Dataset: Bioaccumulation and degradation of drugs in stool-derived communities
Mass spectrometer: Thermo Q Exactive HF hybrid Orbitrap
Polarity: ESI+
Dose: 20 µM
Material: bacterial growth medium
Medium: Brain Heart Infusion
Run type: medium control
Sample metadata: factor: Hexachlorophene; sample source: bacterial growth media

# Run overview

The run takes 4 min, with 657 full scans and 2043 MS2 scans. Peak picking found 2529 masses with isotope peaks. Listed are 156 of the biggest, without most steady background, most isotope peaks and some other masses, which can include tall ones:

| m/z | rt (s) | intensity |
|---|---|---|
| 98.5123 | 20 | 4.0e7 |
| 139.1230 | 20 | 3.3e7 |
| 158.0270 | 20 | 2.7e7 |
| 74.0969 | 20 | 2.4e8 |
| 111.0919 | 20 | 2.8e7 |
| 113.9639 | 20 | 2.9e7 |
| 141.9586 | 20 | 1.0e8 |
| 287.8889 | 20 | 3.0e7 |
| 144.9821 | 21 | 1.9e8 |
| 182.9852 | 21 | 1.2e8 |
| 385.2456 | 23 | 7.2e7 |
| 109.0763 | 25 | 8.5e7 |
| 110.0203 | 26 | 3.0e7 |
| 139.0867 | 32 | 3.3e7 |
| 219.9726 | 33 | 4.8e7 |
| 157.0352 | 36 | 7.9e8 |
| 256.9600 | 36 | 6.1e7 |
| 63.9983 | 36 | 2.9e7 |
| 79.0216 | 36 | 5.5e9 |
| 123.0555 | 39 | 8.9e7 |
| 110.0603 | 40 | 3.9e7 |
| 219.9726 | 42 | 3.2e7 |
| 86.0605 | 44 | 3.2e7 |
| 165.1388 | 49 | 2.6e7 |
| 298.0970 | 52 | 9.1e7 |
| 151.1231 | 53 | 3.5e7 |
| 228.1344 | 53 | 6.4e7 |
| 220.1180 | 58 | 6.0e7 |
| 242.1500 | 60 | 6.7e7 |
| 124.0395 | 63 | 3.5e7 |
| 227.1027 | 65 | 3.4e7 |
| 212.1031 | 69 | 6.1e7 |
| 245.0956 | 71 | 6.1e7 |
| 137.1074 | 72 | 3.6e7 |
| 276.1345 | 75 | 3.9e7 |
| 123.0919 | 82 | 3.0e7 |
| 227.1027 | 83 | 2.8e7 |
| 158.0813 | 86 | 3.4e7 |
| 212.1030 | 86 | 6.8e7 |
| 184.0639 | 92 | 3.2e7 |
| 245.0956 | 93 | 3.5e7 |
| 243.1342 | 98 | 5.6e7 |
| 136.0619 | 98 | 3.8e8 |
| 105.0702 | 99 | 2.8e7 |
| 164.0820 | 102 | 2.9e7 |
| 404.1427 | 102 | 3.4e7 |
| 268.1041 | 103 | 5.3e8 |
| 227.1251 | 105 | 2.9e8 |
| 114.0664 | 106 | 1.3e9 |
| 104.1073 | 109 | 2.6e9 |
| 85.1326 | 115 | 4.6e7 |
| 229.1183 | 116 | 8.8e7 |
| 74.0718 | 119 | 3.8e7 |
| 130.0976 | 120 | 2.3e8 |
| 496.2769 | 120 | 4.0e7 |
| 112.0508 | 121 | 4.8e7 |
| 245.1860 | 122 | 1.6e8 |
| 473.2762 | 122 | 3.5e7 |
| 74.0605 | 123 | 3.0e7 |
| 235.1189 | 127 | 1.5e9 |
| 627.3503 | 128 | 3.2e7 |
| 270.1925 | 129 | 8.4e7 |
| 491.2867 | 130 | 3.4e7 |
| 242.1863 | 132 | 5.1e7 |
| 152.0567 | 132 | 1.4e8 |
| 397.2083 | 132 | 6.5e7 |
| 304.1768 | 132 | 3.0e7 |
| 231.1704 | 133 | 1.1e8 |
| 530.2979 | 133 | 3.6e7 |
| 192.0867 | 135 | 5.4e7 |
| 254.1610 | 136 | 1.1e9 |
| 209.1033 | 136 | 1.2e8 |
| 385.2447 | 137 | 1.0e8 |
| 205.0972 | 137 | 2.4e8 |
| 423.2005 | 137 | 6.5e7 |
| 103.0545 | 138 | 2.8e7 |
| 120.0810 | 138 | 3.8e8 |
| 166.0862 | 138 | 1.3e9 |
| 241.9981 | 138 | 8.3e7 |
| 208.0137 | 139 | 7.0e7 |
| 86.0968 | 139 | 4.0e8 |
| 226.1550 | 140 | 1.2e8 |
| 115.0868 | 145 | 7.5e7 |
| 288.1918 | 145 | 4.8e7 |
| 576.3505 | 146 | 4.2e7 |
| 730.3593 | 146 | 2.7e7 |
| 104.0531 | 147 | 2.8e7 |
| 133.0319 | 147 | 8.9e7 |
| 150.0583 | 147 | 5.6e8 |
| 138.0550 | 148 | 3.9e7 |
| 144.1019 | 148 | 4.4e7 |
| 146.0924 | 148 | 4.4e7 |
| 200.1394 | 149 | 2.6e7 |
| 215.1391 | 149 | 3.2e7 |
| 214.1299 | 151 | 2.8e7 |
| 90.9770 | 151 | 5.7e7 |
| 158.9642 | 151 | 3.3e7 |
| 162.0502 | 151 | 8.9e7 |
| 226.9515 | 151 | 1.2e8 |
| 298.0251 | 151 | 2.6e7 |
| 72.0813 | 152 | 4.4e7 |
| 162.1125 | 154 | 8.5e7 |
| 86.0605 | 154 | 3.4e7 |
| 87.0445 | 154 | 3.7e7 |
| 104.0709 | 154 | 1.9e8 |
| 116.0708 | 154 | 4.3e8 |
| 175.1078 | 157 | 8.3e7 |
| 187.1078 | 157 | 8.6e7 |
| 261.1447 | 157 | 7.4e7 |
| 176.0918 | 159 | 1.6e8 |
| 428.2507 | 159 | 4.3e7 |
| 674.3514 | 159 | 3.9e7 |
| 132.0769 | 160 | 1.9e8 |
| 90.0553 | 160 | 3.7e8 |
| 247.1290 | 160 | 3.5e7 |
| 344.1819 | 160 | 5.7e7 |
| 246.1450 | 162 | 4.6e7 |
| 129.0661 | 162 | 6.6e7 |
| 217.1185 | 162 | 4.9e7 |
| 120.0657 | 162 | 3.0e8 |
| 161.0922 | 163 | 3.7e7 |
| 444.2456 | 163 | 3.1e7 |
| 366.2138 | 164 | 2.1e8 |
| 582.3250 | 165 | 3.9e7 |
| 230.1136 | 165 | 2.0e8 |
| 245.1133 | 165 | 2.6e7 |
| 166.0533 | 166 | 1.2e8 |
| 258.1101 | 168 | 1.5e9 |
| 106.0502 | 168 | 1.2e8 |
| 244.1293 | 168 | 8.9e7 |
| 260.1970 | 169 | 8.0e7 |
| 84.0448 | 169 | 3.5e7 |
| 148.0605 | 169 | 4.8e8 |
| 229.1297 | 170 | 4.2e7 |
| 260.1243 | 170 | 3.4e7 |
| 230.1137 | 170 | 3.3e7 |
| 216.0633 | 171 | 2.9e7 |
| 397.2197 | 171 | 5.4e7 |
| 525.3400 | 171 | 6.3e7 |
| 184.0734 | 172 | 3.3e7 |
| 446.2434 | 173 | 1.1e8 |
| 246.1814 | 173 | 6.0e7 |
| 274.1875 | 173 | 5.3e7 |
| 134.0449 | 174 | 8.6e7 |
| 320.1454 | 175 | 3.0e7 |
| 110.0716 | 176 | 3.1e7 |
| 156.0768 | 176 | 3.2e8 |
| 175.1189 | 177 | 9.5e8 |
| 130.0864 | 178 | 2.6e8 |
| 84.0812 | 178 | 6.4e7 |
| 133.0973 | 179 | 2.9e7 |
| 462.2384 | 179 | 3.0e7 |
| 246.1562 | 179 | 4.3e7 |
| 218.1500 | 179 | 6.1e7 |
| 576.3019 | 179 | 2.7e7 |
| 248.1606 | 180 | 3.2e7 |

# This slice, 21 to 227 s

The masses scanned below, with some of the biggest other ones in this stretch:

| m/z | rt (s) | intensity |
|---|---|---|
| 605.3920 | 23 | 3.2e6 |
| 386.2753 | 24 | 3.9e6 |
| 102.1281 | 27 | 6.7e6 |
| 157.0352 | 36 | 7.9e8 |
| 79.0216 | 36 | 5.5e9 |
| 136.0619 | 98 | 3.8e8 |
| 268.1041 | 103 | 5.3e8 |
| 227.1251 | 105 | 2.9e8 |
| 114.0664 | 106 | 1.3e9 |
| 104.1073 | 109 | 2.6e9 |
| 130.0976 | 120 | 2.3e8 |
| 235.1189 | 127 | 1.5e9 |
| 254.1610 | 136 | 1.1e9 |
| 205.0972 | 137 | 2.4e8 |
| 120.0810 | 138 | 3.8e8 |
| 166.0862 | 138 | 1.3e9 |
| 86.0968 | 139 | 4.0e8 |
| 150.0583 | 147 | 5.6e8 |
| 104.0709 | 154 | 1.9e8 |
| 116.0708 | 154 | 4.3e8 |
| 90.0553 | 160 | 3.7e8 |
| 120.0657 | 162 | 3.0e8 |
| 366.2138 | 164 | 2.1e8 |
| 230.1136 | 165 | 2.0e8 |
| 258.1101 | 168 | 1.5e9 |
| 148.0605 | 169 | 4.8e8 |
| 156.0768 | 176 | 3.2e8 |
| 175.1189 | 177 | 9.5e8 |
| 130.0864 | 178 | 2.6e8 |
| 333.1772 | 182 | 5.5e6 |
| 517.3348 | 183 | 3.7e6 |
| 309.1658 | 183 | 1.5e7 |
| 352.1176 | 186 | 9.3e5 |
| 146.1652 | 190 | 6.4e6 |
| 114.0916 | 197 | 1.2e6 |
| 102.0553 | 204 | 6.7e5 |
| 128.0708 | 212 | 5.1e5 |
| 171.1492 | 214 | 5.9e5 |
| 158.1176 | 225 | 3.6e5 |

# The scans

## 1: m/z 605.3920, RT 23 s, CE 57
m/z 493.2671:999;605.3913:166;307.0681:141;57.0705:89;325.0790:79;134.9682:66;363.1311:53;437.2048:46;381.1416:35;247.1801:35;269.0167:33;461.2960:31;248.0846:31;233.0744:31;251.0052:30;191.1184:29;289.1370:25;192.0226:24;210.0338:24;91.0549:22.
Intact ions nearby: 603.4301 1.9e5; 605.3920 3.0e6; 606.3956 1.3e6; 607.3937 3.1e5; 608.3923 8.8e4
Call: Ion C33H57N4O2S2+, likely [M+H]+ of C33H56N4O2S2; structure open. Estimated probability 0.75.
Ranked candidates for C33H56N4O2S2 [M+H]+:
  CCCCCCCCSc1nc(Nc2cc(C(C)(C)C)c(O)c(C(C)(C)C)c2)nc(S(=O)CCCCCCCC)n1 (in silico): 0.17
  CCCCCCCCSc1nc(SCCCCCCCC)nc(N(O)c2cc(C(C)(C)C)c(O)c(C(C)(C)C)c2)n1: 0.04
  none of these: 0.79
Peak formulas, by exact mass:
  605.3913 C33H57N4O2S2+ (precursor)
  493.2671 C25H41N4O2S2+
  437.2048 C21H33N4O2S2+
  363.1311 C17H23N4OS2+
  325.0790 C13H17N4O2S2+
  134.9682 C2H3N2OS2+
  57.0705 C4H9+

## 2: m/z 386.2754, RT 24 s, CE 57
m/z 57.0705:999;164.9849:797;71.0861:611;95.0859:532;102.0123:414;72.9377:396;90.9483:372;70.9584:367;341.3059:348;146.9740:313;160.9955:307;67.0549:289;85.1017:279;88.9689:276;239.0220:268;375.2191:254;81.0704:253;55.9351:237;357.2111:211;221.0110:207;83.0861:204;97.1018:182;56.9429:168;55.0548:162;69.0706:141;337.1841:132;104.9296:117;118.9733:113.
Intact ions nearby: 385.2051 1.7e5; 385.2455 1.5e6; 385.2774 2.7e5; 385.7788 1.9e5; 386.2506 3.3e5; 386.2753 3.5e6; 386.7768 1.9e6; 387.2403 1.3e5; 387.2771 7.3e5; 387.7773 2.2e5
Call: Small ions: 97.1018 C7H13+, 95.0859 C7H11+, 85.1017 C6H13+, 83.0861 C6H11+, 81.0704 C6H9+, 71.0861 C5H11+, 67.0549 C5H7+, 57.0705 C4H9+, 55.0548 C4H7+.

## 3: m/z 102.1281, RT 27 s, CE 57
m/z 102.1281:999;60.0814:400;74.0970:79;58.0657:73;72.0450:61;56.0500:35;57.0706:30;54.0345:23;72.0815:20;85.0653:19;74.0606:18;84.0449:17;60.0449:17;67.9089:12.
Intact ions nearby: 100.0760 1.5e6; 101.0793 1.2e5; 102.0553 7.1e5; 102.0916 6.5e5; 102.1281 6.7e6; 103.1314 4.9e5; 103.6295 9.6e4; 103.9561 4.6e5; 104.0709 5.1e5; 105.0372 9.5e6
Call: Composition C6H16N+; not identified further. Estimated probability 0.97. Class: Organonitrogen compounds. A better scan would help confirm this.
Peak formulas, by exact mass:
  102.1281 C6H16N+ (precursor)
  74.0970 C4H12N+ (loss of C2H4)
  72.0815 C4H10N+ (loss of C2H6)
  60.0814 C3H10N+ (loss of C3H6)
  58.0657 C3H8N+ (loss of C3H8)
  57.0706 C4H9+ (loss of C2H7N)

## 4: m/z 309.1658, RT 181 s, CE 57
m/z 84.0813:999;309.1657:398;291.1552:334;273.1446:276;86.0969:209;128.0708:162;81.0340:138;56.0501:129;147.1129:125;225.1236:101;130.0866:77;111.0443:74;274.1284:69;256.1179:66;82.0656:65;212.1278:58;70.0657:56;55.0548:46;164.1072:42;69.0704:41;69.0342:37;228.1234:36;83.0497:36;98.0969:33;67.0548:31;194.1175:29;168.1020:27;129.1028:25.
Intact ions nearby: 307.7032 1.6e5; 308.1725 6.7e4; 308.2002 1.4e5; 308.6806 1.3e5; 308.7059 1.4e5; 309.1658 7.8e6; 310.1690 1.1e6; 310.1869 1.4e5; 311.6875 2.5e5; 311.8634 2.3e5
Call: Tentative: fructosyl-lysine (C12H24N2O7, [M+H]+), NC(CCCCNCC(=O)C(O)C(O)C(O)CO)C(=O)O, or a close isomer. Belongs to Organic acids and derivatives > Carboxylic acids and derivatives.
Peak formulas, by exact mass:
  309.1657 C12H25N2O7+ (precursor)
  291.1552 C12H23N2O6+ (loss of H2O)
  273.1446 C12H21N2O5+ (loss of 2 H2O)
  225.1236 C11H17N2O3+
  212.1278 C11H18NO3+
  194.1175 C11H16NO2+
  164.1072 C10H14NO+
  147.1129 C6H15N2O2+
  130.0866 C6H12NO2+
  128.0708 C6H10NO2+
  111.0443 C6H7O2+
  98.0969 C6H12N+
  84.0813 C5H10N+
  83.0497 C5H7O+
  82.0656 C5H8N+
  81.0340 C5H5O+
  70.0657 C4H8N+
  69.0342 C4H5O+
  67.0548 C5H7+
  56.0501 C3H6N+
  55.0548 C4H7+

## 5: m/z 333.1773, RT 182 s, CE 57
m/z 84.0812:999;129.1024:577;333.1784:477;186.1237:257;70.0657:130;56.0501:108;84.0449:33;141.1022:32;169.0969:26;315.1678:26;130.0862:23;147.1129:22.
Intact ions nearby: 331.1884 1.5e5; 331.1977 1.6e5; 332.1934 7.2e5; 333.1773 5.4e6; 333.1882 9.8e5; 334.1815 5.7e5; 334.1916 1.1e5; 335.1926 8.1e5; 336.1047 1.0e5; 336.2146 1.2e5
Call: Ion C13H25N4O6+, likely [M+H]+ of C13H24N4O6; structure open. Estimated probability 1.00.
Ranked candidates for C13H24N4O6 [M+H]+:
  Lys-Gly-Glu, NCCCCC(N)C(=O)NCC(=O)NC(CCC(=O)O)C(=O)O: 0.17
  Gly-Lys-Glu, NCCCCC(NC(=O)CN)C(=O)NC(CCC(=O)O)C(=O)O: 0.11
  none of these: 0.72
Peak formulas, by exact mass:
  333.1784 C13H25N4O6+ (precursor)
  186.1237 C8H16N3O2+
  129.1024 C6H13N2O+
  84.0812 C5H10N+
  70.0657 C4H8N+
  56.0501 C3H6N+

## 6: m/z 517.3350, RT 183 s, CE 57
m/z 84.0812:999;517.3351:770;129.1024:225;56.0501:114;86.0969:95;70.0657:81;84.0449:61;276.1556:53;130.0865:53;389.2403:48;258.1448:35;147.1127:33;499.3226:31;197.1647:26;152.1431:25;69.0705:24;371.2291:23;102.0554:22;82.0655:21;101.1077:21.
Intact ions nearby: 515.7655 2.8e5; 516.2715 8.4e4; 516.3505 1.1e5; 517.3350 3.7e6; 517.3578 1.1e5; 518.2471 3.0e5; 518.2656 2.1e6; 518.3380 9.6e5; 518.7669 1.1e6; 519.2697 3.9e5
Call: Ion C23H45N6O7+, likely [M+H]+ of C23H44N6O7; structure open. Estimated probability 0.98. Class: Polypeptides.
Peak formulas, by exact mass:
  517.3351 C23H45N6O7+ (precursor)
  389.2403 C17H33N4O6+
  276.1556 C11H22N3O5+
  130.0865 C6H12NO2+
  129.1024 C6H13N2O+
  86.0969 C5H12N+
  84.0812 C5H10N+
  84.0449 C4H6NO+
  70.0657 C4H8N+
  56.0501 C3H6N+

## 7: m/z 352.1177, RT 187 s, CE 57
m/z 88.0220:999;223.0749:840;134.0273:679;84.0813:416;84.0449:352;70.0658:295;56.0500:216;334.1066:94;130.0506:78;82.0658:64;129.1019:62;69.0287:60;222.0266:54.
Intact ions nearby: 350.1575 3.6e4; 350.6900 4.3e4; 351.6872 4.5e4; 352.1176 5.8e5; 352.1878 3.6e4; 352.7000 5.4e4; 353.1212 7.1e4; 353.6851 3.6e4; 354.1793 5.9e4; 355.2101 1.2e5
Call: Ion C12H22N3O7S+, likely [M+H]+ of C12H21N3O7S; structure open. Estimated probability 1.00. Class: Carboxylic acids and derivatives.
Ranked candidates for C12H21N3O7S [M+H]+:
  NC(CCC(=O)NC(CCSCC(N)C(=O)O)C(=O)O)C(=O)O (in silico): 0.14
  NC(CCSCC(NC(=O)CCC(N)C(=O)O)C(=O)O)C(=O)O (in silico): 0.05
  none of these: 0.81
Peak formulas, by exact mass:
  223.0749 C7H15N2O4S+
  134.0273 C4H8NO2S+
  130.0506 C5H8NO3+
  129.1019 C6H13N2O+
  88.0220 C3H6NS+
  84.0813 C5H10N+
  84.0449 C4H6NO+
  82.0658 C5H8N+
  70.0658 C4H8N+
  56.0500 C3H6N+

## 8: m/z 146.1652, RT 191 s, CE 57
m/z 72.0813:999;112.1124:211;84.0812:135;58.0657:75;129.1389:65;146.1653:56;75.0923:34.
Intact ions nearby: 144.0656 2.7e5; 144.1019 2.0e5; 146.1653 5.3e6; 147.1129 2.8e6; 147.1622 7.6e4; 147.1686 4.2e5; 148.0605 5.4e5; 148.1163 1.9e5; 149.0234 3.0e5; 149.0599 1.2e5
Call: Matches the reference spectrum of spermidine. Formula C7H19N3, ion [M+H]+, structure N(CCCN)CCCCN. Class: Organonitrogen compounds.
Peak formulas, by exact mass:
  146.1653 C7H20N3+ (precursor)
  129.1389 C7H17N2+ (loss of NH3)
  75.0923 C3H11N2+ (loss of C4H9N)
  72.0813 C4H10N+ (*CCCCN)
  58.0657 C3H8N+ (loss of C4H12N2)

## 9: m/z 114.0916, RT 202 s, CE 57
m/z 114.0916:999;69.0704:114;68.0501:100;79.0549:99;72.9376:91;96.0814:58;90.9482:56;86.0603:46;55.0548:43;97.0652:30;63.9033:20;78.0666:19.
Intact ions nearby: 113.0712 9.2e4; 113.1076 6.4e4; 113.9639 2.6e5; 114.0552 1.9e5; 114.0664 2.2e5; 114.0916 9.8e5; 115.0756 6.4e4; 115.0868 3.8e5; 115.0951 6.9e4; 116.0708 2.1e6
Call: Composition C6H12NO+; not identified further. Estimated probability 1.00.
Peak formulas, by exact mass:
  114.0916 C6H12NO+ (precursor)
  97.0652 C6H9O+ (loss of NH3)
  96.0814 C6H10N+ (loss of H2O)
  86.0603 C4H8NO+ (loss of C2H4)
  79.0549 C6H7+ (loss of H2O + NH3)
  69.0704 C5H9+ (loss of CH3NO)
  68.0501 C4H6N+ (loss of C2H6O)
  55.0548 C4H7+ (loss of C2H5NO)

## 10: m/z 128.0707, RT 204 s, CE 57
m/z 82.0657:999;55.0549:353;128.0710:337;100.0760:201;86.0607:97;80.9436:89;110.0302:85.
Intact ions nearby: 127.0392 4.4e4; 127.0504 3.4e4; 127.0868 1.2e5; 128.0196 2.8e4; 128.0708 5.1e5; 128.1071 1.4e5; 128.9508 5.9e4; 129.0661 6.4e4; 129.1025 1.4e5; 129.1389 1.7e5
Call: Composition C6H10NO2+; not identified further. Estimated probability 1.00.
Peak formulas, by exact mass:
  128.0710 C6H10NO2+ (precursor)
  100.0760 C5H10NO+ (loss of CO)
  86.0607 C4H8NO+ (loss of C2H2O)
  82.0657 C5H8N+ (loss of CH2O2)
  55.0549 C4H7+ (loss of C2H3NO2)

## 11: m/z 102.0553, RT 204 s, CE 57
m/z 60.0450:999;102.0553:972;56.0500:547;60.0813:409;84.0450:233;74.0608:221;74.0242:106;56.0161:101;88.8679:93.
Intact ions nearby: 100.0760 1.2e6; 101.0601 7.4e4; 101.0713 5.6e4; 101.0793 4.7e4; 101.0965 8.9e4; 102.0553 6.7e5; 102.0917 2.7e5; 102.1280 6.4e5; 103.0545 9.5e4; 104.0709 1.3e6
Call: Composition C4H8NO2+; not identified further. Possibly formed in the source. Estimated probability 1.00.
Peak formulas, by exact mass:
  102.0553 C4H8NO2+ (precursor)
  84.0450 C4H6NO+ (loss of H2O)
  74.0608 C3H8NO+ (loss of CO)
  74.0242 C2H4NO2+ (loss of C2H4)
  60.0450 C2H6NO+ (loss of C2H2O)
  56.0500 C3H6N+ (loss of CH2O2)

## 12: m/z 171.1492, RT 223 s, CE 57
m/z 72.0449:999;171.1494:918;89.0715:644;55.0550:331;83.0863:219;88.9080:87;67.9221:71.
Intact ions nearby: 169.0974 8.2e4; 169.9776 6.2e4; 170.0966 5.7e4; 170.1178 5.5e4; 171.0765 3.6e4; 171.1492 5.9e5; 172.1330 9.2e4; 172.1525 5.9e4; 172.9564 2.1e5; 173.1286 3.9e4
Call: Ion C9H19N2O+, likely [M+H]+ of C9H18N2O; structure open. Estimated probability 0.98.
Ranked candidates for C9H18N2O [M+H]+:
  3-Cyclohexyl-1,1-dimethylurea, CN(C)C(=O)NC1CCCCC1: 0.44
  none of these: 0.56
Peak formulas, by exact mass:
  171.1494 C9H19N2O+ (precursor)
  89.0715 C3H9N2O+ (loss of C6H10)
  83.0863 C6H11+ (loss of C3H8N2O)
  72.0449 C3H6NO+ (loss of C6H13N)
  55.0550 C4H7+

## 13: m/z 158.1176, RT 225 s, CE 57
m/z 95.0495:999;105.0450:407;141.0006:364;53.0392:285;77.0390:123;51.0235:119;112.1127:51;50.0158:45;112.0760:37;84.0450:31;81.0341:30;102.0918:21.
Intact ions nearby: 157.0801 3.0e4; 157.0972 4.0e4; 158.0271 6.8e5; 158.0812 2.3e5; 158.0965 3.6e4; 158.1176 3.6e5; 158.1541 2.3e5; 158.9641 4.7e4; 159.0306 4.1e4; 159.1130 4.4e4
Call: Composition C8H16NO2+; not identified further. Estimated probability 0.98.
Peak formulas, by exact mass:
  112.1127 C7H14N+ (loss of CH2O2)
  95.0495 C6H7O+
  77.0390 C6H5+
  53.0392 C4H5+
  51.0235 C4H3+

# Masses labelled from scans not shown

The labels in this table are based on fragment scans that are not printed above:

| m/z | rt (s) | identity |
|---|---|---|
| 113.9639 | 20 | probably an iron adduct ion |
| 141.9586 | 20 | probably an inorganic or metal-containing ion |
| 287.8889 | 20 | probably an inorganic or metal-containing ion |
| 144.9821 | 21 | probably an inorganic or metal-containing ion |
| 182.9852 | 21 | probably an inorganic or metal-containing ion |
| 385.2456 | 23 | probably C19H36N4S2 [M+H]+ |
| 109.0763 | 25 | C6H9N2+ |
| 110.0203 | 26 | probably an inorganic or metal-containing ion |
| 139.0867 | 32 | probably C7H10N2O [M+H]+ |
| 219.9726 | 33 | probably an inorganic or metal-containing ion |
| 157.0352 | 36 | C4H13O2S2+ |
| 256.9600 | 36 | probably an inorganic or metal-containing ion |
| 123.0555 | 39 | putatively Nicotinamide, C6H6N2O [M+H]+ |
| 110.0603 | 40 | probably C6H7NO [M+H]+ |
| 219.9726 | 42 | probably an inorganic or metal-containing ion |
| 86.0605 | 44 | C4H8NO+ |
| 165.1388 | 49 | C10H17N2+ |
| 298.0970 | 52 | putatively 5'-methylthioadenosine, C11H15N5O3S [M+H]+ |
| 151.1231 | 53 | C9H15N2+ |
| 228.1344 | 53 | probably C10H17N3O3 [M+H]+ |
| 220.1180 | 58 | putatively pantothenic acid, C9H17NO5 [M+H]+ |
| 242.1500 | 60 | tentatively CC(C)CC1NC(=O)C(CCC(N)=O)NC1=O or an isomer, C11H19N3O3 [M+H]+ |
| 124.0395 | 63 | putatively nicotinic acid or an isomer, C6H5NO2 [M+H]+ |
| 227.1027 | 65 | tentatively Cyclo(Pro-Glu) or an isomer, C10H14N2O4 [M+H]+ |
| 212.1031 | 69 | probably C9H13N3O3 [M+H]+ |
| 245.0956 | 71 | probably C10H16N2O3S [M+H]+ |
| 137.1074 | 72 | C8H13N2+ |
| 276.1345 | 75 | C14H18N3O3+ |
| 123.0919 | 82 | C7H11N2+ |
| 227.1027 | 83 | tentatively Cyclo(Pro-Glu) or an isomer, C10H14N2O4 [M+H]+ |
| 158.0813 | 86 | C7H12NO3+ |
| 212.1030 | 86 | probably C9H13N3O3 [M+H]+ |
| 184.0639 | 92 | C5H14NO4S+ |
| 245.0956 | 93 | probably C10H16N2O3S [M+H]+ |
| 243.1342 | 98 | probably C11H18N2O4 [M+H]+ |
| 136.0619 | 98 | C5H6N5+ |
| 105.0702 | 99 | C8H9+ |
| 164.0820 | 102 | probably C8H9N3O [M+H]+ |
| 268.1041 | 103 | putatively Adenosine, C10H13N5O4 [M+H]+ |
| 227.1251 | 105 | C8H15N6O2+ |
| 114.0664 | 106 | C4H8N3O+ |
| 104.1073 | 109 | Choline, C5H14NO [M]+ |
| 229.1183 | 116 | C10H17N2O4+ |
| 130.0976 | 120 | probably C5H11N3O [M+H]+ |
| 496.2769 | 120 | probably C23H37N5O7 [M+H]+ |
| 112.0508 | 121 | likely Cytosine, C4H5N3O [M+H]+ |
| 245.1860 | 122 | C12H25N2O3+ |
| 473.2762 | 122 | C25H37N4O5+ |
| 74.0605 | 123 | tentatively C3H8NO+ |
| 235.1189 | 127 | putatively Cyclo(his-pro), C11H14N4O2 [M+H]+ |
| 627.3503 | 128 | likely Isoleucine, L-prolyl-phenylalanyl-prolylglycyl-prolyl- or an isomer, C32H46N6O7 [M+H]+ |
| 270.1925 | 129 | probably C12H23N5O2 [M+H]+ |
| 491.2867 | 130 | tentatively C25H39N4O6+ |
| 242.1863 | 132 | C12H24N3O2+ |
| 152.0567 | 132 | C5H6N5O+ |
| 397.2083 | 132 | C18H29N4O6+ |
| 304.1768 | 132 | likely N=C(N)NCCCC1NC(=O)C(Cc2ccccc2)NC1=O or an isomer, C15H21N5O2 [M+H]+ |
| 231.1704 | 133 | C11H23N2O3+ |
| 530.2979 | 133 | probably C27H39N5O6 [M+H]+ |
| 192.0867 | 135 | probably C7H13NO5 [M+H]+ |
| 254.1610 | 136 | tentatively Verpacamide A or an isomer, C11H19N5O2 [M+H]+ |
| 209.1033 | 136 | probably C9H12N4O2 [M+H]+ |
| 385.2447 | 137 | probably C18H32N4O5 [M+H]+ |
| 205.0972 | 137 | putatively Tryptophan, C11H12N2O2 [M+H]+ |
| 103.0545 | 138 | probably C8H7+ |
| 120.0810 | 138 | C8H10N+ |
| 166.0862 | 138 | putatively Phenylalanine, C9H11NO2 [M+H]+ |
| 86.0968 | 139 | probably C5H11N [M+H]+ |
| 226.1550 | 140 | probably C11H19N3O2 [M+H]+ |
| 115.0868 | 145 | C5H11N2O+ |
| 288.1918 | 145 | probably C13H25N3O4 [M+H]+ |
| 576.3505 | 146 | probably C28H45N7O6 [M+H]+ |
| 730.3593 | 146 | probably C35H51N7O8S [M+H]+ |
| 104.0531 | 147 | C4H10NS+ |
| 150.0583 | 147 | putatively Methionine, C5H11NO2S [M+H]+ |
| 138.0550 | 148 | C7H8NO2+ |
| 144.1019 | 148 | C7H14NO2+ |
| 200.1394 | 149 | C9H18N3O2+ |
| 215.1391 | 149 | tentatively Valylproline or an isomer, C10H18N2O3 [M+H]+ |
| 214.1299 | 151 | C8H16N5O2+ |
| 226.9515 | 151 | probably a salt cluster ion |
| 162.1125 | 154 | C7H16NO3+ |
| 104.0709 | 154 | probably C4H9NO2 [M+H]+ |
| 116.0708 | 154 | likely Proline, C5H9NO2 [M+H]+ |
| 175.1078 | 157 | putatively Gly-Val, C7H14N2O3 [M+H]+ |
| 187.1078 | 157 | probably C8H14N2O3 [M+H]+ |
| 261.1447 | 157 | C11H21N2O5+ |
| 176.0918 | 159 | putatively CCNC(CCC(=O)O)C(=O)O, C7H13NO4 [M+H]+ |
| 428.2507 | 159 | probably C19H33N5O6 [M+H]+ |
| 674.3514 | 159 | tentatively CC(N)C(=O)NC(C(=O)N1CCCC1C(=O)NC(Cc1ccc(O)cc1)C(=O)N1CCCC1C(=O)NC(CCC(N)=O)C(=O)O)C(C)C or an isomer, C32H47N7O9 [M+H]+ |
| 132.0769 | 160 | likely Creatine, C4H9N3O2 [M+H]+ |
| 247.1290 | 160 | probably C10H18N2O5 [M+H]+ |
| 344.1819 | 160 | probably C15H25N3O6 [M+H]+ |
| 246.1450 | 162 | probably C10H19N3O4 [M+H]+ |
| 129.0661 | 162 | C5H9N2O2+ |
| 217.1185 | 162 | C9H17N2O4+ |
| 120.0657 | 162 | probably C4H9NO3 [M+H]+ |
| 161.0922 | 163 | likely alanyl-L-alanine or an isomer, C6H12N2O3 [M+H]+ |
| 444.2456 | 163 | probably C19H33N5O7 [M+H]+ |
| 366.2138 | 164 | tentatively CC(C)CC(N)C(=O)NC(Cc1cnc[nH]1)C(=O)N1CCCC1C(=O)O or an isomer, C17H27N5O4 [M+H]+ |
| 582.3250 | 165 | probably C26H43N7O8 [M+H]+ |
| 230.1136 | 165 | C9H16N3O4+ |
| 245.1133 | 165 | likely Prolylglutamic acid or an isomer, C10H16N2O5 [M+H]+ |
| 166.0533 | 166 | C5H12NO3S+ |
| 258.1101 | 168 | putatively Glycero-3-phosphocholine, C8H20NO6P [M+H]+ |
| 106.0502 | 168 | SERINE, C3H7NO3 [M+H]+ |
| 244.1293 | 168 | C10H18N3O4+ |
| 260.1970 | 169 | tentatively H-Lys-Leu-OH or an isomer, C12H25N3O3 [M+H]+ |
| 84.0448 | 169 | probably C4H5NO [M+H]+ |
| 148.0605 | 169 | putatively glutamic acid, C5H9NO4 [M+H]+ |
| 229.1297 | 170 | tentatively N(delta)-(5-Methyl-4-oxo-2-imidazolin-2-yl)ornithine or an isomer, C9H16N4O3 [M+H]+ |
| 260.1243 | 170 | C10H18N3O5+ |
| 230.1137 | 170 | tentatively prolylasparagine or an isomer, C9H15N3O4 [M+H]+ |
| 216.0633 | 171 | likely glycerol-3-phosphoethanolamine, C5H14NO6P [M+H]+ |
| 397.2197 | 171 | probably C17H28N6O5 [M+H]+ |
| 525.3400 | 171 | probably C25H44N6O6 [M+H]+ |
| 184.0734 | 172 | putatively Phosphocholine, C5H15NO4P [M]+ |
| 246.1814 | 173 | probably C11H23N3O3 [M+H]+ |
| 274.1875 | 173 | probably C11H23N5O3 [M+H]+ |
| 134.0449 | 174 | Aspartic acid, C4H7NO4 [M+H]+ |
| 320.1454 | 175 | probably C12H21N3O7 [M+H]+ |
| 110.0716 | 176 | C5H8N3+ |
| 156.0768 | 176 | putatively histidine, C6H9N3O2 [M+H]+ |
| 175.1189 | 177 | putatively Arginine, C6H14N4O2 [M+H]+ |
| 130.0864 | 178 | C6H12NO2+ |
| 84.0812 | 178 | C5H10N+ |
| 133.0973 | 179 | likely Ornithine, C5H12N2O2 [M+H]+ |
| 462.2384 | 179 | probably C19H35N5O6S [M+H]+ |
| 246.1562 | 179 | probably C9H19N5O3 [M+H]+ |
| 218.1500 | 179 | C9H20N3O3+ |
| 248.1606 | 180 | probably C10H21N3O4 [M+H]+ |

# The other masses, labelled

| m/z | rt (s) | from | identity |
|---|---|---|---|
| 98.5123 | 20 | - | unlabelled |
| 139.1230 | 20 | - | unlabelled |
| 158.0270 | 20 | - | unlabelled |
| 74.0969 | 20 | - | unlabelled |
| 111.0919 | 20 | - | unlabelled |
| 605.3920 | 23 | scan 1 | probably C33H56N4O2S2 [M+H]+ |
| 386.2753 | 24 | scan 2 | unlabelled |
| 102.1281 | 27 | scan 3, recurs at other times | probably C6H16N+ (perhaps background, or a peak's tail) |
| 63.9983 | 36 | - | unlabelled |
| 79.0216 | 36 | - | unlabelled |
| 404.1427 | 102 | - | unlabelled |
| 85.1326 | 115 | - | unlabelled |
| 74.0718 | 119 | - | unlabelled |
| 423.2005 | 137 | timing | probably [M+K]+ of the molecule that gives 385.2447 (C18H32N4O5) |
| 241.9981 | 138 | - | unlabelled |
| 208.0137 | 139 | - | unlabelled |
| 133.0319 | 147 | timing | probably [M+H-NH3]+ of the molecule that gives 150.0583 (putatively Methionine) |
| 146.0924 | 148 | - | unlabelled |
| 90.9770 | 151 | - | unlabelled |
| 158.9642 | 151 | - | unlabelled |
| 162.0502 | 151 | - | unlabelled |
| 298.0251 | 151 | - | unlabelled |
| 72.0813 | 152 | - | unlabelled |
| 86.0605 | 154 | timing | probably [M+H-H2O]+ of the molecule that gives 104.0709 (C4H9NO2) |
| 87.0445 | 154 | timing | probably [M+H-NH3]+ of the molecule that gives 104.0709 (C4H9NO2) |
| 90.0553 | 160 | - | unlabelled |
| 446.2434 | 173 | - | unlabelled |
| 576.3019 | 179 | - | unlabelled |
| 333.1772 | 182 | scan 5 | probably C13H24N4O6 [M+H]+ |
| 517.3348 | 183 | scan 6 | probably C23H44N6O7 [M+H]+ |
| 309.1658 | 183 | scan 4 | tentatively fructosyl-lysine or an isomer, C12H24N2O7 [M+H]+ |
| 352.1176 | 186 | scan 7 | probably C12H21N3O7S [M+H]+ |
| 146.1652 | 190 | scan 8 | putatively spermidine, C7H19N3 [M+H]+ |
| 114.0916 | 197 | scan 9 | C6H12NO+ |
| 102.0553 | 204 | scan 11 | C4H8NO2+ |
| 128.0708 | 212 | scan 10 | C6H10NO2+ |
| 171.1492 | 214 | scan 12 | probably C9H18N2O [M+H]+ |
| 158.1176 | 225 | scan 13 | C8H16NO2+ |

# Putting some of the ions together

- At 137 s, 2 masses probably come from one molecule, C18H32N4O5: 385.2447 [M+H]+ and 423.2005 [M+K]+.
- At 147 s, 2 masses probably come from one molecule, putatively Methionine (C5H11NO2S): 150.0583 [M+H]+ and 133.0319 [M+H-NH3]+.
- At 154 s, 3 masses probably come from one molecule, C4H9NO2: 104.0709 [M+H]+, 86.0605 [M+H-H2O]+ and 87.0445 [M+H-NH3]+.